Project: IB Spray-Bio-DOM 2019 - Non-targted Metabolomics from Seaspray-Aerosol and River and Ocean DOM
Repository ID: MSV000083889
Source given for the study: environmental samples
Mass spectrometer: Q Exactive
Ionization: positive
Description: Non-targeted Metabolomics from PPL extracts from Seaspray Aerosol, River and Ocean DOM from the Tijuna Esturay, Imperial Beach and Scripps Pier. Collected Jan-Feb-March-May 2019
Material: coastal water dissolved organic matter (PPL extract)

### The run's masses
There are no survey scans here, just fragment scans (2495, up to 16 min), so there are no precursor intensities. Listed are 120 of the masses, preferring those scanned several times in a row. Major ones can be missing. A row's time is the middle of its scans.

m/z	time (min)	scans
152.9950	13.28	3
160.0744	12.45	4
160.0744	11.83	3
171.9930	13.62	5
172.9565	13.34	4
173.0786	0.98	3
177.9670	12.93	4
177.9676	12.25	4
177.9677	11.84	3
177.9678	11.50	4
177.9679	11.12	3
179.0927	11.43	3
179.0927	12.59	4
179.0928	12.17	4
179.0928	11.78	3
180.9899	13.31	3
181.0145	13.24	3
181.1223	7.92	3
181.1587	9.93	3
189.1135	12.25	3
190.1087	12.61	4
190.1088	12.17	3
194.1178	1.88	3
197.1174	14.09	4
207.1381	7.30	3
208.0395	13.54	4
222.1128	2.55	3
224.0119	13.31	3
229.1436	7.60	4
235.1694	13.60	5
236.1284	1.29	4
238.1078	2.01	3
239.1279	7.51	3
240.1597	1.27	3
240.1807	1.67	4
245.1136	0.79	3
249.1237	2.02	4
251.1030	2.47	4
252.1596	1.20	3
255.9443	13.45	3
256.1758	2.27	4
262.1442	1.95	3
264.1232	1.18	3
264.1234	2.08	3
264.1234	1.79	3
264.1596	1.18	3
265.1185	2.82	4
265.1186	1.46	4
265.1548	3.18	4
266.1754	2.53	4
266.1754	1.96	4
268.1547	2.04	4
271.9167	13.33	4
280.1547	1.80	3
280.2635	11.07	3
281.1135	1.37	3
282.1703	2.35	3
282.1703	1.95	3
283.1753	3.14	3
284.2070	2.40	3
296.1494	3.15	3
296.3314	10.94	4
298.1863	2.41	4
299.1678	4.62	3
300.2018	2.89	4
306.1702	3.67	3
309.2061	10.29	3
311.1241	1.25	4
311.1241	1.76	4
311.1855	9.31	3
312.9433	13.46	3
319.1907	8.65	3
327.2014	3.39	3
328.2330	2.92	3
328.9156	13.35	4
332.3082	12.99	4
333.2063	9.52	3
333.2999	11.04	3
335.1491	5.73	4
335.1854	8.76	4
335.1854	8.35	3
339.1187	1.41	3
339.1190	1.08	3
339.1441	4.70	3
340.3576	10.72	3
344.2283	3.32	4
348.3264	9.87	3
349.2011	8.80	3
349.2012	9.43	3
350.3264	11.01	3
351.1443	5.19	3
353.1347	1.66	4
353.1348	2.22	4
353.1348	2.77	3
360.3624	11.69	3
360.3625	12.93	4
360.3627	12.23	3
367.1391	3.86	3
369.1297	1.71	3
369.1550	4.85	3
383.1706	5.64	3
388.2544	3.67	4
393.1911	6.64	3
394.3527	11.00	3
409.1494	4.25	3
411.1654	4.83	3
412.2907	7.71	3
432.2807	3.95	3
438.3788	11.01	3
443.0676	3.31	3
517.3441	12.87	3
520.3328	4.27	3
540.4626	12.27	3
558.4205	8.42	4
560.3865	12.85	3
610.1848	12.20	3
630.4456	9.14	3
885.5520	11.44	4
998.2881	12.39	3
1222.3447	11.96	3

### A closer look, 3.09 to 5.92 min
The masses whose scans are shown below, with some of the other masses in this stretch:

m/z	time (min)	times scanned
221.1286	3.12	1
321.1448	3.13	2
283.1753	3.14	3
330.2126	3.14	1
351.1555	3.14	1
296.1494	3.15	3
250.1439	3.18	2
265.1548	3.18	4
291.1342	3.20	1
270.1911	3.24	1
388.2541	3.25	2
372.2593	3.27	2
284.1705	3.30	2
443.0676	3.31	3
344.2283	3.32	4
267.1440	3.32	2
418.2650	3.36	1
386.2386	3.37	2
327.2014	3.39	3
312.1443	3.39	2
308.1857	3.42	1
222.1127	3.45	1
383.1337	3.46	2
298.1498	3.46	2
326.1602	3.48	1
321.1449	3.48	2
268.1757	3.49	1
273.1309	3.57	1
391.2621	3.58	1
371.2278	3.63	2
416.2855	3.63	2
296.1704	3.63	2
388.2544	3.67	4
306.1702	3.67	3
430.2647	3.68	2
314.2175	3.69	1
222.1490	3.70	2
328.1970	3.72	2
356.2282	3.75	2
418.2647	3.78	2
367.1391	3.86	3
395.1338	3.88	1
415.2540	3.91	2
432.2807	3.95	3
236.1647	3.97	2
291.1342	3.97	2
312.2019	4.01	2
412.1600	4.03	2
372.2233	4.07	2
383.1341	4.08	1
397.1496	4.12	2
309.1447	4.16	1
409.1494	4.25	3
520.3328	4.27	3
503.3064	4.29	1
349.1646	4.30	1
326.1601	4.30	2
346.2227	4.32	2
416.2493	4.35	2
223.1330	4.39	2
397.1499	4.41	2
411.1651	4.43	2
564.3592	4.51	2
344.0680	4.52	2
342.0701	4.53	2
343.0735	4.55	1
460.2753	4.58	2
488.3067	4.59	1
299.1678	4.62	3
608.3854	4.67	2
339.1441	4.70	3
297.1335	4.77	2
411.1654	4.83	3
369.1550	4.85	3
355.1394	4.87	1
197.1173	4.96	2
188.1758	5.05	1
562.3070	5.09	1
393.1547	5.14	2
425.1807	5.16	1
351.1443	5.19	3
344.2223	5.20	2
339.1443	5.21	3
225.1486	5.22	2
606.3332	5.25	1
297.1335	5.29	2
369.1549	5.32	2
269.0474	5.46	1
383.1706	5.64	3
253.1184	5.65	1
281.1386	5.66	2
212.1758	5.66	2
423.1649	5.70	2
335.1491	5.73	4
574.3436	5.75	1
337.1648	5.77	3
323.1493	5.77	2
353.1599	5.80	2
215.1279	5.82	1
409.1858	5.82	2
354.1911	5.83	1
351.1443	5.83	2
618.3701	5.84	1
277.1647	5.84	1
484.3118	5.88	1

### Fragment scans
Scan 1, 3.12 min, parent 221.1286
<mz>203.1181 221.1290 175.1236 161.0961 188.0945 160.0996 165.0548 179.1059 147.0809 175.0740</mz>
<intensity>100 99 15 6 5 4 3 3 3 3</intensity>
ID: C12H17N2O2+; most likely C12H16N2O2 as [M+H]+. No structure assigned.
Assigned peaks:
  m/z 161.0961 C11H13O+ (CH4N2O lost)
  m/z 175.1236 C11H15N2+ (CH2O2 lost)
  m/z 203.1181 C12H15N2O+ (H2O lost)
  m/z 221.1290 C12H17N2O2+ precursor

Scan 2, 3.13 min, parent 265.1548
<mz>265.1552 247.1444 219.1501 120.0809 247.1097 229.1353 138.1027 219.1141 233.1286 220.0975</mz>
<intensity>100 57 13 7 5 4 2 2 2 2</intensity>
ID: Ion formula C14H21N2O3+; adduct and structure open.
Assigned peaks:
  m/z 120.0809 C8H10N+
  m/z 219.1501 C13H19N2O+ (CH2O2 lost)
  m/z 247.1444 C14H19N2O2+ (H2O lost)
  m/z 265.1552 C14H21N2O3+ precursor

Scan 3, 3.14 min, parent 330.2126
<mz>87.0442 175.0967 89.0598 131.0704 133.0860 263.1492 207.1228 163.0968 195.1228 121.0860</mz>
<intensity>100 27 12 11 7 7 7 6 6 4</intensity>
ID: Ion formula C13H32NO8+; adduct and structure open. Another ion of the same compound would help confirm this.
Assigned peaks:
  m/z 87.0442 C4H7O2+
  m/z 89.0598 C4H9O2+
  m/z 131.0704 C6H11O3+
  m/z 133.0860 C6H13O3+
  m/z 163.0968 C7H15O4+
  m/z 175.0967 C8H15O4+
  m/z 195.1228 C8H19O5+
  m/z 263.1492 C12H23O6+

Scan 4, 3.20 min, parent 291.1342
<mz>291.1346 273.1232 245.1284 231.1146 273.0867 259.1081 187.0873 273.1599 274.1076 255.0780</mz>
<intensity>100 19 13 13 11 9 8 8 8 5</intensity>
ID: Ion formula C15H19N2O4+; adduct and structure open.
Assigned peaks:
  m/z 187.0873 C11H11N2O+
  m/z 245.1284 C14H17N2O2+ (CH2O2 lost)
  m/z 259.1081 C14H15N2O3+ (CH4O lost)
  m/z 273.1232 C15H17N2O3+ (H2O lost)
  m/z 274.1076 C15H16NO4+ (NH3 lost)
  m/z 291.1346 C15H19N2O4+ precursor

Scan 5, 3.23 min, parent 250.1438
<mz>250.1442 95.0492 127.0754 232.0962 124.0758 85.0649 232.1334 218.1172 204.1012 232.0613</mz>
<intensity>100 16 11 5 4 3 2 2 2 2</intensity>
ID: Ion formula C14H20NO3+; adduct and structure open.
Assigned peaks:
  m/z 85.0649 C5H9O+
  m/z 95.0492 C6H7O+
  m/z 124.0758 C7H10NO+
  m/z 127.0754 C7H11O2+
  m/z 204.1012 C12H14NO2+ (C2H6O lost)
  m/z 218.1172 C13H16NO2+ (CH4O lost)
  m/z 232.1334 C14H18NO2+ (H2O lost)
  m/z 250.1442 C14H20NO3+ precursor

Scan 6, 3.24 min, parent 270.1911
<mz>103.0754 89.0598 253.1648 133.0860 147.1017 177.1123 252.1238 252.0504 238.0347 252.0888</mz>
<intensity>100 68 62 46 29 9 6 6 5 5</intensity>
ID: Best structure, with high confidence: 2,5,8,11,14-Pentaoxahexadecan-16-ol, COCCOCCOCCOCCOCCO (C11H24O6, [M+NH4]+). Likely class: Organooxygen compounds.
Assigned peaks:
  m/z 89.0598 C4H9O2+
  m/z 103.0754 C5H11O2+
  m/z 133.0860 C6H13O3+
  m/z 147.1017 C7H15O3+
  m/z 177.1123 C8H17O4+
  m/z 253.1648 C11H25O6+ (NH3 lost)
Possible structures for C11H24O6 [M+NH4]+ (probability):
  2,5,8,11,14-Pentaoxahexadecan-16-ol, COCCOCCOCCOCCOCCO: 94%
  none of these: 6%

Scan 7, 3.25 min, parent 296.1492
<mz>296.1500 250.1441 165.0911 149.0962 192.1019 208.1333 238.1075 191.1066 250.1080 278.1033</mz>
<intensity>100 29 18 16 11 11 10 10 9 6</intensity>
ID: C15H22NO5+; most likely C15H21NO5 as [M+H]+. No structure assigned.
Assigned peaks:
  m/z 149.0962 C10H13O+
  m/z 165.0911 C10H13O2+
  m/z 191.1066 C12H15O2+
  m/z 192.1019 C11H14NO2+
  m/z 208.1333 C12H18NO2+ (C3H4O3 lost)
  m/z 238.1075 C12H16NO4+ (C3H6O lost)
  m/z 250.1080 C13H16NO4+ (C2H6O lost)
  m/z 250.1441 C14H20NO3+ (CH2O2 lost)
  m/z 296.1500 C15H22NO5+ precursor

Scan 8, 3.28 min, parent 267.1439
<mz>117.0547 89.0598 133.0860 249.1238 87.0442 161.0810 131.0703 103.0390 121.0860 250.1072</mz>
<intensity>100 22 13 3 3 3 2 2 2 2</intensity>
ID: C11H23O7+; most likely C11H22O7 as [M+H]+. No structure assigned. Likely class: Carboxylic acids and derivatives.
Assigned peaks:
  m/z 89.0598 C4H9O2+
  m/z 117.0547 C5H9O3+
  m/z 133.0860 C6H13O3+
Possible structures for C11H22O7 [M+H]+ (probability):
  COC(=O)COCCOCCOCCOCCO: 37%
  none of these: 63%

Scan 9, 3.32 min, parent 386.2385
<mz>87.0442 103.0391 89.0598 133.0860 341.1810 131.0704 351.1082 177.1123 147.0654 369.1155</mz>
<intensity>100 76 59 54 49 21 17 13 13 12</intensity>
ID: C16H36NO9+; most likely C16H32O9 as [M+NH4]+. No structure assigned.
Assigned peaks:
  m/z 87.0442 C4H7O2+
  m/z 89.0598 C4H9O2+
  m/z 103.0391 C4H7O3+
  m/z 131.0704 C6H11O3+
  m/z 133.0860 C6H13O3+
  m/z 147.0654 C6H11O4+
  m/z 177.1123 C8H17O4+
  m/z 341.1810 C14H29O9+ (C2H7N lost)
Possible structures for C16H32O9 [M+NH4]+ (probability):
  CCOC(=O)COCCOCCOCCOCCOCCOCCO: 16%
  none of these: 84%

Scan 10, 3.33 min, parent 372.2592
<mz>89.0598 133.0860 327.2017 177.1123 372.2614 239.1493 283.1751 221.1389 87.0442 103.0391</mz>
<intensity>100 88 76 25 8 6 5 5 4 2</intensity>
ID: C16H38NO8+; most likely C16H34O8 as [M+NH4]+. No structure assigned.
Assigned peaks:
  m/z 89.0598 C4H9O2+
  m/z 133.0860 C6H13O3+
  m/z 177.1123 C8H17O4+
  m/z 239.1493 C10H23O6+
  m/z 283.1751 C12H27O7+ (C4H11NO lost)
  m/z 327.2017 C14H31O8+ (C2H7N lost)
  m/z 372.2614 C16H38NO8+ precursor
Possible structures for C16H34O8 [M+NH4]+ (probability):
  CCOCCOCCOCCOCCOCCOCCOCCO: 20%
  none of these: 80%

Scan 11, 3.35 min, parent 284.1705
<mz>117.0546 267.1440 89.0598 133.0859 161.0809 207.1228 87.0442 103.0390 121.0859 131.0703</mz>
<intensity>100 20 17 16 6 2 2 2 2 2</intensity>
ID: Appears at about the same time as scan 8, and together they fit one molecule, C11H22O7, as [M+H]+ there and [M+NH4]+ here. [M+NH4]+ of C11H22O7; best candidate, uncertain: COC(=O)COCCOCCOCCOCCO.
Assigned peaks:
  m/z 89.0598 C4H9O2+
  m/z 117.0546 C5H9O3+
  m/z 133.0859 C6H13O3+
  m/z 267.1440 C11H23O7+ (NH3 lost)
Possible structures for C11H22O7 [M+NH4]+ (probability):
  COC(=O)COCCOCCOCCOCCO: 69%
  none of these: 31%

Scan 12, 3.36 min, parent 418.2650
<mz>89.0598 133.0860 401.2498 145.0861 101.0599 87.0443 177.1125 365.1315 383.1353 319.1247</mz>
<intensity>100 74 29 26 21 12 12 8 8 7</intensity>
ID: C17H40NO10+; most likely C17H36O10 as [M+NH4]+. No structure assigned.
Assigned peaks:
  m/z 87.0443 C4H7O2+
  m/z 89.0598 C4H9O2+
  m/z 101.0599 C5H9O2+
  m/z 133.0860 C6H13O3+
  m/z 145.0861 C7H13O3+
  m/z 177.1125 C8H17O4+

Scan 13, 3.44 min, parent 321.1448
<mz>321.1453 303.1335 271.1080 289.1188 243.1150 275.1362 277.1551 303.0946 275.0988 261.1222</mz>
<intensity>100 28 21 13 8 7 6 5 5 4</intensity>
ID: Ion formula C16H21N2O5+; adduct and structure open.
Assigned peaks:
  m/z 271.1080 C15H15N2O3+
  m/z 277.1551 C15H21N2O3+ (CO2 lost)
  m/z 289.1188 C15H17N2O4+ (CH4O lost)
  m/z 303.1335 C16H19N2O4+ (H2O lost)
  m/z 321.1453 C16H21N2O5+ precursor

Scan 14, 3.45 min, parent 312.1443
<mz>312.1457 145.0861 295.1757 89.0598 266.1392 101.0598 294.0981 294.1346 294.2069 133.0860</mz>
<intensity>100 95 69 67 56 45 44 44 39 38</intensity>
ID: C15H22NO6+; most likely C15H21NO6 as [M+H]+. No structure assigned.
Assigned peaks:
  m/z 89.0598 C4H9O2+
  m/z 101.0598 C5H9O2+
  m/z 133.0860 C6H13O3+
  m/z 145.0861 C7H13O3+
  m/z 266.1392 C14H20NO4+ (CH2O2 lost)
  m/z 294.1346 C15H20NO5+ (H2O lost)
  m/z 312.1457 C15H22NO6+ precursor
Possible structures for C15H21NO6 [M+H]+ (probability):
  Domoic acid, CC(=CC=CC(C)C(=O)O)C1CNC(C(=O)O)C1CC(=O)O: 13%
  none of these: 87%

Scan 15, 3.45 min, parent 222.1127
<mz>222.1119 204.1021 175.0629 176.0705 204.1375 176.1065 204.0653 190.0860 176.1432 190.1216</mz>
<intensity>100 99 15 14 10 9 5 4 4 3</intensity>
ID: C12H16NO3+; most likely C12H15NO3 as [M+H]+. No structure assigned.
Assigned peaks:
  m/z 175.0629 C10H9NO2+•
  m/z 176.0705 C10H10NO2+ (C2H6O lost)
  m/z 176.1065 C11H14NO+ (CH2O2 lost)
  m/z 190.0860 C11H12NO2+ (CH4O lost)
  m/z 204.1021 C12H14NO2+ (H2O lost)
  m/z 222.1119 C12H16NO3+ precursor

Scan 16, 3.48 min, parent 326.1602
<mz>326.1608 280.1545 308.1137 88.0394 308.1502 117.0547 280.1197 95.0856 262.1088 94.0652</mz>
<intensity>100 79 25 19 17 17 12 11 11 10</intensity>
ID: C16H24NO6+; most likely C16H23NO6 as [M+H]+. No structure assigned.
Assigned peaks:
  m/z 88.0394 C3H6NO2+
  m/z 94.0652 C6H8N+
  m/z 95.0856 C7H11+
  m/z 117.0547 C5H9O3+
  m/z 280.1545 C15H22NO4+ (CH2O2 lost)
  m/z 308.1502 C16H22NO5+ (H2O lost)
  m/z 326.1608 C16H24NO6+ precursor

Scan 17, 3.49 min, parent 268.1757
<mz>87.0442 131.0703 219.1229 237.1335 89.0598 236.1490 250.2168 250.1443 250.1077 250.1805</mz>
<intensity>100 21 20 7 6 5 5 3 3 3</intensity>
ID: C11H26NO6+; most likely C11H22O6 as [M+NH4]+. No structure assigned.
Assigned peaks:
  m/z 87.0442 C4H7O2+
  m/z 89.0598 C4H9O2+
  m/z 131.0703 C6H11O3+
  m/z 219.1229 C10H19O5+
  m/z 236.1490 C10H22NO5+ (CH4O lost)
  m/z 237.1335 C10H21O6+ (CH5N lost)
Possible structures for C11H22O6 [M+NH4]+ (probability):
  methyl 3-[2-[2-(2-methoxyethoxy)ethoxy]ethoxy]propanoate, COCCOCCOCCOCCC(=O)OC: 12%
  none of these: 88%

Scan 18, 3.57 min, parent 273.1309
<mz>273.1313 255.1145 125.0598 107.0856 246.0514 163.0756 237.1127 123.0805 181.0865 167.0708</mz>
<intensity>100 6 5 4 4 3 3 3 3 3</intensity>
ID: Elutes with scan 17, and together they fit one molecule, C11H22O6, as [M+NH4]+ there and [M+Na]+ here. The ion is then C11H22NaO6+.
Assigned peaks:
  m/z 107.0856 C8H11+
  m/z 123.0805 C8H11O+
  m/z 125.0598 C7H9O2+
  m/z 163.0756 C10H11O2+
  m/z 167.0708 C9H11O3+
  m/z 181.0865 C10H13O3+
  m/z 273.1313 C11H22NaO6+ precursor

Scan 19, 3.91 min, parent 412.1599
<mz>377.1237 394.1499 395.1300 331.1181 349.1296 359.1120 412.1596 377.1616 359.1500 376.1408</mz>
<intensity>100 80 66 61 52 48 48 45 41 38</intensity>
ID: Ion formula C19H26NO9+; adduct and structure open.
Assigned peaks:
  m/z 331.1181 C18H19O6+
  m/z 359.1120 C19H19O7+ (2 H2O + NH3 lost)
  m/z 377.1237 C19H21O8+ (H2O + NH3 lost)
  m/z 394.1499 C19H24NO8+ (H2O lost)
  m/z 412.1596 C19H26NO9+ precursor

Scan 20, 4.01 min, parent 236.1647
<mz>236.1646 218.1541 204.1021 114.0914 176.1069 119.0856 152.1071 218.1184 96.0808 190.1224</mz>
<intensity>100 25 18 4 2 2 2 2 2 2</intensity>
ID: Ion formula C14H22NO2+; adduct and structure open.
Assigned peaks:
  m/z 96.0808 C6H10N+
  m/z 114.0914 C6H12NO+
  m/z 119.0856 C9H11+
  m/z 152.1071 C9H14NO+ (C5H8O lost)
  m/z 176.1069 C11H14NO+ (C3H8O lost)
  m/z 190.1224 C12H16NO+ (C2H6O lost)
  m/z 218.1541 C14H20NO+ (H2O lost)
  m/z 236.1646 C14H22NO2+ precursor

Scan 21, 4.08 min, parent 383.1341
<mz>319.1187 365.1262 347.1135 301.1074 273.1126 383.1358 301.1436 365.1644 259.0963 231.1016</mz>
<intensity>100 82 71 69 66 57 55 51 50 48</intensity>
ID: C18H23O9+; most likely C18H22O9 as [M+H]+. No structure assigned.
Assigned peaks:
  m/z 231.1016 C14H15O3+
  m/z 259.0963 C15H15O4+
  m/z 273.1126 C16H17O4+
  m/z 301.1074 C17H17O5+
  m/z 319.1187 C17H19O6+ (CH2O2 + H2O lost)
  m/z 347.1135 C18H19O7+ (2 H2O lost)
  m/z 383.1358 C18H23O9+ precursor

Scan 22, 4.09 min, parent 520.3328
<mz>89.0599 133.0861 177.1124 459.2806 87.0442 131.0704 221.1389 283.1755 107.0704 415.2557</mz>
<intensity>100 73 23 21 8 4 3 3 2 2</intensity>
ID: C22H46O12, [M+NH4]+: undecaethylene glycol or an isomer (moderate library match). OCCOCCOCCOCCOCCOCCOCCOCCOCCOCCOCCO. Compound class: Organic oxygen compounds / Organooxygen compounds.
Assigned peaks:
  m/z 87.0442 C4H7O2+
  m/z 89.0599 C4H9O2+
  m/z 131.0704 C6H11O3+
  m/z 133.0861 C6H13O3+
  m/z 177.1124 C8H17O4+
  m/z 221.1389 C10H21O5+

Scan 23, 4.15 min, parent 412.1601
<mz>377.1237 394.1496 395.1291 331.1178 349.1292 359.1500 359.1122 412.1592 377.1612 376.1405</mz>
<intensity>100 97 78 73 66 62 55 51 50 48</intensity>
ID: Ion formula C19H26NO9+; adduct and structure open.
Assigned peaks:
  m/z 331.1178 C18H19O6+
  m/z 349.1292 C18H21O7+ (CH5NO2 lost)
  m/z 359.1122 C19H19O7+ (2 H2O + NH3 lost)
  m/z 376.1405 C19H22NO7+ (2 H2O lost)
  m/z 377.1237 C19H21O8+ (H2O + NH3 lost)
  m/z 394.1496 C19H24NO8+ (H2O lost)
  m/z 412.1592 C19H26NO9+ precursor

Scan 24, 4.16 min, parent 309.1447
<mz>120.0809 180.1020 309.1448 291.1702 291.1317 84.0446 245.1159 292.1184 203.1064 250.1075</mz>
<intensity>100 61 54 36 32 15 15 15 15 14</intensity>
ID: C15H21N2O5+; most likely C15H20N2O5 as [M+H]+. No structure assigned. Likely class: Carboxylic acids and derivatives.
Assigned peaks:
  m/z 84.0446 C4H6NO+
  m/z 120.0809 C8H10N+
  m/z 180.1020 C10H14NO2+
  m/z 203.1064 C13H15O2+
  m/z 250.1075 C13H16NO4+ (C2H5NO lost)
  m/z 292.1184 C15H18NO5+ (NH3 lost)
  m/z 309.1448 C15H21N2O5+ precursor
Possible structures for C15H20N2O5 [M+H]+ (probability):
  COC(=O)C(Cc1ccccc1)NC(=O)CCC(N)C(=O)O (in silico): 10%
  none of these: 90%

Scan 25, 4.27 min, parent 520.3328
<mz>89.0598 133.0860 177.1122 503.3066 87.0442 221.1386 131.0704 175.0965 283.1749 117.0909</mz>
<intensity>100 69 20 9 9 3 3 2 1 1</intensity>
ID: Putatively undecaethylene glycol (C22H46O12, [M+NH4]+): OCCOCCOCCOCCOCCOCCOCCOCCOCCOCCOCCO Stereochemistry is not determined. Compound class: Organooxygen compounds.
Assigned peaks:
  m/z 87.0442 C4H7O2+
  m/z 89.0598 C4H9O2+
  m/z 131.0704 C6H11O3+
  m/z 133.0860 C6H13O3+
  m/z 175.0965 C8H15O4+
  m/z 177.1122 C8H17O4+
  m/z 221.1386 C10H21O5+
  m/z 503.3066 C22H47O12+ (NH3 lost)

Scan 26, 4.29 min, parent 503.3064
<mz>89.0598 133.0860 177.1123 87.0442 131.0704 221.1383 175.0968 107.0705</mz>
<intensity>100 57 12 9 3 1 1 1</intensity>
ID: Comes out with scan 25, and the two masses fit one molecule, C22H46O12, as [M+NH4]+ there and [M+H]+ here. [M+H]+, C22H46O12, OCCOCCOCCOCCOCCOCCOCCOCCOCCOCCOCCO, undecaethylene glycol [level 2]. (Organic oxygen compounds > Organooxygen compounds).
Assigned peaks:
  m/z 87.0442 C4H7O2+
  m/z 89.0598 C4H9O2+
  m/z 107.0705 C4H11O3+
  m/z 131.0704 C6H11O3+
  m/z 133.0860 C6H13O3+
  m/z 175.0968 C8H15O4+
  m/z 177.1123 C8H17O4+
  m/z 221.1383 C10H21O5+

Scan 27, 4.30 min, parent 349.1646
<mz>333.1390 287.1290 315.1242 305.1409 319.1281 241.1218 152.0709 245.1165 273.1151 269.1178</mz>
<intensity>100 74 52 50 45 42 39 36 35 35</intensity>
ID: Ion formula C19H25O6+; adduct and structure open.

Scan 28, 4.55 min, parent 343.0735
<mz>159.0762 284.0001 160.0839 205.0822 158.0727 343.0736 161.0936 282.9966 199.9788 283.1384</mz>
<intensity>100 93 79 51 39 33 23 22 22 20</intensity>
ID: Neutral losses: C3H9N to 284.0001. Low-mass fragments fit 159.0762 C6H11N2O3+. No confident formula. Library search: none.

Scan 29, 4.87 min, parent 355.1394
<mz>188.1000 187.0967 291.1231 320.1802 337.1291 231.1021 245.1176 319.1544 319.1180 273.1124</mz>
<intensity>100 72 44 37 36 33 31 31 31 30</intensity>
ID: Best ion formula, uncertain: C17H23O8+.
Assigned peaks:
  m/z 187.0967 C9H15O4+
  m/z 231.1021 C14H15O3+
  m/z 245.1176 C15H17O3+
  m/z 273.1124 C16H17O4+
  m/z 291.1231 C16H19O5+ (CH2O2 + H2O lost)
  m/z 319.1180 C17H19O6+ (2 H2O lost)
  m/z 337.1291 C17H21O7+ (H2O lost)

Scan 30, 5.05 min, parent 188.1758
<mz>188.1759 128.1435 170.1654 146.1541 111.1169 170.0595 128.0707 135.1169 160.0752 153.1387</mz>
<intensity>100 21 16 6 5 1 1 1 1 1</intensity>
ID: C9H22N3O+; most likely C9H21N3O as [M+H]+. No structure assigned. Likely class: Organonitrogen compounds.
Assigned peaks:
  m/z 111.1169 C8H15+ (CH7N3O lost)
  m/z 128.1435 C8H18N+ (CH4N2O lost)
  m/z 146.1541 C8H20NO+ (CH2N2 lost)
  m/z 170.1654 C9H20N3+ (H2O lost)
  m/z 188.1759 C9H22N3O+ precursor

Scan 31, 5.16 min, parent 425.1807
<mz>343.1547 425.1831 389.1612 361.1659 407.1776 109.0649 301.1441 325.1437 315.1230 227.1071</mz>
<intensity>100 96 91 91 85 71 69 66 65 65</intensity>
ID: Ion formula C21H29O9+; adduct and structure open. Likely class: Prenol lipids.
Assigned peaks:
  m/z 109.0649 C7H9O+
  m/z 227.1071 C15H15O2+
  m/z 301.1441 C18H21O4+
  m/z 315.1230 C18H19O5+
  m/z 325.1437 C20H21O4+
  m/z 343.1547 C20H23O5+
  m/z 361.1659 C20H25O6+ (CH2O2 + H2O lost)
  m/z 425.1831 C21H29O9+ precursor

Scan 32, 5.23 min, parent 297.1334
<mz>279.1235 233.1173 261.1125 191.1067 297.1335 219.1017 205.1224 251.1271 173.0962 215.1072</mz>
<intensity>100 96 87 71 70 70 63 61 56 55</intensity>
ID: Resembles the [M+H]+ spectrum of Artemisitene (C=C1C(=O)OC2OC3(C)CCC4C(C)CCC1C24OO3, m/z 281.1384); the precursor differs by +O. Ion C15H21O6+, neutral C15H20O6. The scaffold is a hypothesis.
Assigned peaks:
  m/z 173.0962 C12H13O+
  m/z 191.1067 C12H15O2+
  m/z 205.1224 C13H17O2+ (C2H4O4 lost)
  m/z 215.1072 C14H15O2+
  m/z 219.1017 C13H15O3+ (C2H6O3 lost)
  m/z 233.1173 C14H17O3+ (CH2O2 + H2O lost)
  m/z 261.1125 C15H17O4+ (2 H2O lost)
  m/z 279.1235 C15H19O5+ (H2O lost)
  m/z 297.1335 C15H21O6+ precursor

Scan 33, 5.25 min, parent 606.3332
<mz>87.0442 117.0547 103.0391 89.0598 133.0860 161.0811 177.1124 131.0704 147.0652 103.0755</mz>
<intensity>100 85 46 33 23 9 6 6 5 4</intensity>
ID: C25H52NO15+; most likely C25H48O15 as [M+NH4]+. No structure assigned.
Assigned peaks:
  m/z 87.0442 C4H7O2+
  m/z 89.0598 C4H9O2+
  m/z 103.0391 C4H7O3+
  m/z 117.0547 C5H9O3+
  m/z 131.0704 C6H11O3+
  m/z 133.0860 C6H13O3+
  m/z 147.0652 C6H11O4+
  m/z 161.0811 C7H13O4+
  m/z 177.1124 C8H17O4+

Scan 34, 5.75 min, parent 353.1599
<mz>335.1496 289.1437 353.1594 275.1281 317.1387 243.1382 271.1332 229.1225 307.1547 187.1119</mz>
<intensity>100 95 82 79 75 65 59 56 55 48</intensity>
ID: C18H25O7+; most likely C18H24O7 as [M+H]+. No structure assigned.
Assigned peaks:
  m/z 187.1119 C13H15O+
  m/z 229.1225 C15H17O2+
  m/z 243.1382 C16H19O2+
  m/z 271.1332 C17H19O3+
  m/z 275.1281 C16H19O4+ (C2H6O3 lost)
  m/z 289.1437 C17H21O4+ (CH2O2 + H2O lost)
  m/z 307.1547 C17H23O5+ (CH2O2 lost)
  m/z 317.1387 C18H21O5+ (2 H2O lost)
  m/z 335.1496 C18H23O6+ (H2O lost)
  m/z 353.1594 C18H25O7+ precursor

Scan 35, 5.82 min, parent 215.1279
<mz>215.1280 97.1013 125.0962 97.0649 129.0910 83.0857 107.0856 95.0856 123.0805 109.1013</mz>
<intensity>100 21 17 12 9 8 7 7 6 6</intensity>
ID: Ion formula C11H19O4+; adduct and structure open.
Assigned peaks:
  m/z 83.0857 C6H11+
  m/z 95.0856 C7H11+
  m/z 97.0649 C6H9O+
  m/z 97.1013 C7H13+
  m/z 107.0856 C8H11+
  m/z 109.1013 C8H13+
  m/z 123.0805 C8H11O+ (C3H8O3 lost)
  m/z 125.0962 C8H13O+ (C3H6O3 lost)
  m/z 129.0910 C7H13O2+ (C4H6O2 lost)
  m/z 215.1280 C11H19O4+ precursor

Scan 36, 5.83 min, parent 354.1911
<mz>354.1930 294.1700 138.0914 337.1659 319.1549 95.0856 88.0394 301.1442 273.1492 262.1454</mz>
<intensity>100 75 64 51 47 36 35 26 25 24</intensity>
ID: Ion formula C18H28NO6+; adduct and structure open.
Assigned peaks:
  m/z 95.0856 C7H11+
  m/z 273.1492 C17H21O3+
  m/z 294.1700 C16H24NO4+ (C2H4O2 lost)
  m/z 301.1442 C18H21O4+ (2 H2O + NH3 lost)
  m/z 319.1549 C18H23O5+ (H2O + NH3 lost)
  m/z 354.1930 C18H28NO6+ precursor

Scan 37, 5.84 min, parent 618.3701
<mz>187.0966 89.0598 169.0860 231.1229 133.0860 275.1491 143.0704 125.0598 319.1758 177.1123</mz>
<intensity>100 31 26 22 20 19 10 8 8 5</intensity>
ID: C27H56NO14+; most likely C27H52O14 as [M+NH4]+. No structure assigned.
Assigned peaks:
  m/z 89.0598 C4H9O2+
  m/z 125.0598 C7H9O2+
  m/z 133.0860 C6H13O3+
  m/z 143.0704 C7H11O3+
  m/z 169.0860 C9H13O3+
  m/z 177.1123 C8H17O4+
  m/z 187.0966 C9H15O4+
  m/z 231.1229 C11H19O5+
  m/z 275.1491 C13H23O6+
  m/z 319.1758 C15H27O7+
Possible structures for C27H52O14 [M+NH4]+ (probability):
  O=C(O)CCCCCC(=O)OCCOCCOCCOCCOCCOCCOCCOCCOCCOCCO (in silico): 16%
  none of these: 84%

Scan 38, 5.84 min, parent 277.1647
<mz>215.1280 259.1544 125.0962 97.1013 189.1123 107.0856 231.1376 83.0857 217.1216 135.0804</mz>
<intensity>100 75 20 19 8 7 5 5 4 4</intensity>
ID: C13H25O6+; most likely C13H24O6 as [M+H]+. No structure assigned.
Assigned peaks:
  m/z 83.0857 C6H11+
  m/z 97.1013 C7H13+
  m/z 107.0856 C8H11+
  m/z 125.0962 C8H13O+
  m/z 189.1123 C9H17O4+ (C4H8O2 lost)
  m/z 215.1280 C11H19O4+ (C2H6O2 lost)
  m/z 259.1544 C13H23O5+ (H2O lost)
Possible structures for C13H24O6 [M+H]+ (probability):
  bis(2-hydroxyethyl) nonanedioate, O=C(CCCCCCCC(=O)OCCO)OCCO: 48%
  9-[2-(2-hydroxyethoxy)ethoxy]-9-oxononanoic acid, O=C(O)CCCCCCCC(=O)OCCOCCO: 10%
  none of these: 42%

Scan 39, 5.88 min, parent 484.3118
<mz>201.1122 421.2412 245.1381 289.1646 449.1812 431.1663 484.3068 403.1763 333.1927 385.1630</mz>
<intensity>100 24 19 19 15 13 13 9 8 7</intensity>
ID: C22H46NO10+; most likely C22H42O10 as [M+NH4]+. No structure assigned.
Assigned peaks:
  m/z 201.1122 C10H17O4+
  m/z 245.1381 C12H21O5+
  m/z 484.3068 C22H46NO10+ precursor

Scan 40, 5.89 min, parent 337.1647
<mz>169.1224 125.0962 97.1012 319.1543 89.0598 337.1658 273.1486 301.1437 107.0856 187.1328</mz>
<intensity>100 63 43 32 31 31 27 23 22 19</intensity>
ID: Ion formula C18H25O6+; adduct and structure open.
Assigned peaks:
  m/z 89.0598 C4H9O2+
  m/z 97.1012 C7H13+
  m/z 107.0856 C8H11+
  m/z 125.0962 C8H13O+
  m/z 169.1224 C10H17O2+
  m/z 187.1328 C10H19O3+
  m/z 273.1486 C17H21O3+ (CH2O2 + H2O lost)
  m/z 301.1437 C18H21O4+ (2 H2O lost)
  m/z 319.1543 C18H23O5+ (H2O lost)
  m/z 337.1658 C18H25O6+ precursor

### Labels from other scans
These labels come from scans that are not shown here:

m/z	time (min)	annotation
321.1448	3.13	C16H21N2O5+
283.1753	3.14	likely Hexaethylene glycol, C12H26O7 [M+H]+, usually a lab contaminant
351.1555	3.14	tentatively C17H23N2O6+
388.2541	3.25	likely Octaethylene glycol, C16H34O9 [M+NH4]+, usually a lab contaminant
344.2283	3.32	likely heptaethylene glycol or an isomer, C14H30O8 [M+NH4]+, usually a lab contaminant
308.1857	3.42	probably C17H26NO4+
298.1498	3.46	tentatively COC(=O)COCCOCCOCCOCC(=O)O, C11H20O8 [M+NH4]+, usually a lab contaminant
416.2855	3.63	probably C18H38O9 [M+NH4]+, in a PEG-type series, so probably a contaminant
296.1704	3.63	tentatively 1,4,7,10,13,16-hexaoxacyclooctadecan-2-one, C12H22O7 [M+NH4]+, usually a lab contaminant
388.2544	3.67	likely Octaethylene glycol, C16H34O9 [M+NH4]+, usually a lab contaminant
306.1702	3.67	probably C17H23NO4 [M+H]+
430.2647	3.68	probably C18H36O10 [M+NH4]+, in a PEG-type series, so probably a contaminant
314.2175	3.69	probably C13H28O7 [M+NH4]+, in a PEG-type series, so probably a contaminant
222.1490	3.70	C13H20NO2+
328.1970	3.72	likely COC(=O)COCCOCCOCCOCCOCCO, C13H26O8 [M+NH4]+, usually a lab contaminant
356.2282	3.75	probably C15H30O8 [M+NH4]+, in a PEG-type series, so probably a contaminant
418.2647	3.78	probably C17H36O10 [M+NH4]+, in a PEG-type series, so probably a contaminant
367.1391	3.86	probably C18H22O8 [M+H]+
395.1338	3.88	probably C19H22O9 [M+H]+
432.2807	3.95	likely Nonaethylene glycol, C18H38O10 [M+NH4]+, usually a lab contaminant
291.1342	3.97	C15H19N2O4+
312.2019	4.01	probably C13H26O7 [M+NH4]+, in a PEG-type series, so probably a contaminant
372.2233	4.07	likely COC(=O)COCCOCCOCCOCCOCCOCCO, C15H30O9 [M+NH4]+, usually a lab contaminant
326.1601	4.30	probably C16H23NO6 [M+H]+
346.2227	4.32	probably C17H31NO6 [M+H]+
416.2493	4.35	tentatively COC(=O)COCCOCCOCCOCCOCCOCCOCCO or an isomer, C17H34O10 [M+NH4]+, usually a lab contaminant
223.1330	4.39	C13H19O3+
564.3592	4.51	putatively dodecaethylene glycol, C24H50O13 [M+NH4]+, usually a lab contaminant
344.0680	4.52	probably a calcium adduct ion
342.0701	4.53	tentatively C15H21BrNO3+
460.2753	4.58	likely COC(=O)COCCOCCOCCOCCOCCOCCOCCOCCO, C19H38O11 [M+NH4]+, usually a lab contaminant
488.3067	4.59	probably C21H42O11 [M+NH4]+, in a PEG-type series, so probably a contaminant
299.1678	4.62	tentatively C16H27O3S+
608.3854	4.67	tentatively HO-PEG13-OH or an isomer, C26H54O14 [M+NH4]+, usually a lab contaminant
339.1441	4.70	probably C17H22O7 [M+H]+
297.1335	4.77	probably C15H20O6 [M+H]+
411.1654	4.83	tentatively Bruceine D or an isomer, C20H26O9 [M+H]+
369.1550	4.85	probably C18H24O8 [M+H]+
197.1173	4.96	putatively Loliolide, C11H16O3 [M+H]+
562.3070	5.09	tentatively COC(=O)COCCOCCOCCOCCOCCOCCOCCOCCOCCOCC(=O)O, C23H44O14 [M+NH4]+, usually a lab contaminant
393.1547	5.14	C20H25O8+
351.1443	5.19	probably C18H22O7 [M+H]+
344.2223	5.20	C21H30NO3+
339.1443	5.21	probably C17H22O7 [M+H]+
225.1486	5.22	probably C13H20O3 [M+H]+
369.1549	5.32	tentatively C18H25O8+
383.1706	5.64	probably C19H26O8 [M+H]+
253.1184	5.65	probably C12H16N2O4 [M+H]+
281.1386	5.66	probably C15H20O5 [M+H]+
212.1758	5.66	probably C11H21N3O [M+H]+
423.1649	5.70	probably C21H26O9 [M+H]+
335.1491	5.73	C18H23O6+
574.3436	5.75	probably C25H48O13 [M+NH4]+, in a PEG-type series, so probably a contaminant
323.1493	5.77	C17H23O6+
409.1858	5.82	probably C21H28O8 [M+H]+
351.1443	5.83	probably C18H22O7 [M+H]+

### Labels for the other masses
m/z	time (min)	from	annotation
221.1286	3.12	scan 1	probably C12H16N2O2 [M+H]+
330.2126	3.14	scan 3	probably C13H32NO8+, in a PEG-type series, so probably a contaminant
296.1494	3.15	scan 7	probably C15H21NO5 [M+H]+
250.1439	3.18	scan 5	C14H20NO3+
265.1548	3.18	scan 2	C14H21N2O3+
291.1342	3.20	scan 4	C15H19N2O4+
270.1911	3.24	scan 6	2,5,8,11,14-Pentaoxahexadecan-16-ol, C11H24O6 [M+NH4]+, usually a lab contaminant
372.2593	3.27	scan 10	probably C16H34O8 [M+NH4]+, in a PEG-type series, so probably a contaminant
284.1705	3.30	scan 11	tentatively COC(=O)COCCOCCOCCOCCO, C11H22O7 [M+NH4]+, usually a lab contaminant
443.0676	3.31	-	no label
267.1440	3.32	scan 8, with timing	probably [M+H]+ of the molecule that gives 284.1705 (tentatively COC(=O)COCCOCCOCCOCCO), usually a lab contaminant
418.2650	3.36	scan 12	probably C17H36O10 [M+NH4]+, in a PEG-type series, so probably a contaminant
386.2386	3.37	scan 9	probably C16H32O9 [M+NH4]+, in a PEG-type series, so probably a contaminant
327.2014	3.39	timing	probably [M+H]+ of the molecule that gives 344.2283 (likely heptaethylene glycol or an isomer), usually a lab contaminant
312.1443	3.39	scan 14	probably C15H21NO6 [M+H]+
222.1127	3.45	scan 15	probably C12H15NO3 [M+H]+
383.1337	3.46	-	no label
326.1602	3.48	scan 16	probably C16H23NO6 [M+H]+
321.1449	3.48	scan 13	C16H21N2O5+
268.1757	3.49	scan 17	probably C11H22O6 [M+NH4]+, in a PEG-type series, so probably a contaminant
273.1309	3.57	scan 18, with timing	probably [M+Na]+ of the molecule that gives 268.1757 (C11H22O6), in a PEG-type series, so probably a contaminant
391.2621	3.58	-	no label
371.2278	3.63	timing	probably [M+H]+ of the molecule that gives 388.2544 (likely Octaethylene glycol), usually a lab contaminant
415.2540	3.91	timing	probably [M+H]+ of the molecule that gives 432.2807 (likely Nonaethylene glycol), usually a lab contaminant
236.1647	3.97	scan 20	C14H22NO2+
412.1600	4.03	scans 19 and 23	C19H26NO9+
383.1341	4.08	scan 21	probably C18H22O9 [M+H]+
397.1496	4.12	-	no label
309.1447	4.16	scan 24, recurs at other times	probably C15H20N2O5 [M+H]+ (perhaps background, or a peak's tail)
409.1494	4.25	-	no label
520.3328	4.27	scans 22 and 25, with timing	probably [M+NH4]+ of the molecule that gives 503.3064 (putatively undecaethylene glycol), usually a lab contaminant
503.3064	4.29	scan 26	putatively undecaethylene glycol, C22H46O12 [M+H]+, usually a lab contaminant
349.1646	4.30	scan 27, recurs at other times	probably C19H25O6+ (perhaps background, or a peak's tail)
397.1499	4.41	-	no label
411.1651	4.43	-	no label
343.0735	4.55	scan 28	no label
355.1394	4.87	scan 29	tentatively C17H23O8+
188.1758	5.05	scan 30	probably C9H21N3O [M+H]+
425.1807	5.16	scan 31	C21H29O9+
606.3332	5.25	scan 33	probably C25H48O15 [M+NH4]+, in a PEG-type series, so probably a contaminant
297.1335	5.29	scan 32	probably C15H20O6 [M+H]+
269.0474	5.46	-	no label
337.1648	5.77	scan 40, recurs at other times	C18H25O6+ (perhaps background, or a peak's tail)
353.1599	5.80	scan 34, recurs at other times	probably C18H24O7 [M+H]+ (perhaps background, or a peak's tail)
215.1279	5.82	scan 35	C11H19O4+, in a PEG-type series, so probably a contaminant
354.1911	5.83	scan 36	C18H28NO6+
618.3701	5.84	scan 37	probably C27H52O14 [M+NH4]+, in a PEG-type series, so probably a contaminant
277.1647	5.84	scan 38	probably C13H24O6 [M+H]+
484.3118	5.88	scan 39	probably C22H42O10 [M+NH4]+

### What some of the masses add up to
- At 3.30 min, 2 masses probably come from one molecule, tentatively COC(=O)COCCOCCOCCOCCO (C11H22O7), usually a lab contaminant: 284.1705 [M+NH4]+ and 267.1440 [M+H]+.
- At 3.32 min, 2 masses probably come from one molecule, likely heptaethylene glycol or an isomer (C14H30O8), usually a lab contaminant: 344.2283 [M+NH4]+ and 327.2014 [M+H]+.
- At 3.49 min, 2 masses probably come from one molecule, C11H22O6, in a PEG-type series, so probably a contaminant: 268.1757 [M+NH4]+ and 273.1309 [M+Na]+.
- At 3.67 min, 2 masses probably come from one molecule, likely Octaethylene glycol (C16H34O9), usually a lab contaminant: 388.2544 [M+NH4]+ and 371.2278 [M+H]+.
- At 3.95 min, 2 masses probably come from one molecule, likely Nonaethylene glycol (C18H38O10), usually a lab contaminant: 432.2807 [M+NH4]+ and 415.2540 [M+H]+.
- At 4.29 min, 2 masses probably come from one molecule, putatively undecaethylene glycol (C22H46O12), usually a lab contaminant: 503.3064 [M+H]+ and 520.3328 [M+NH4]+.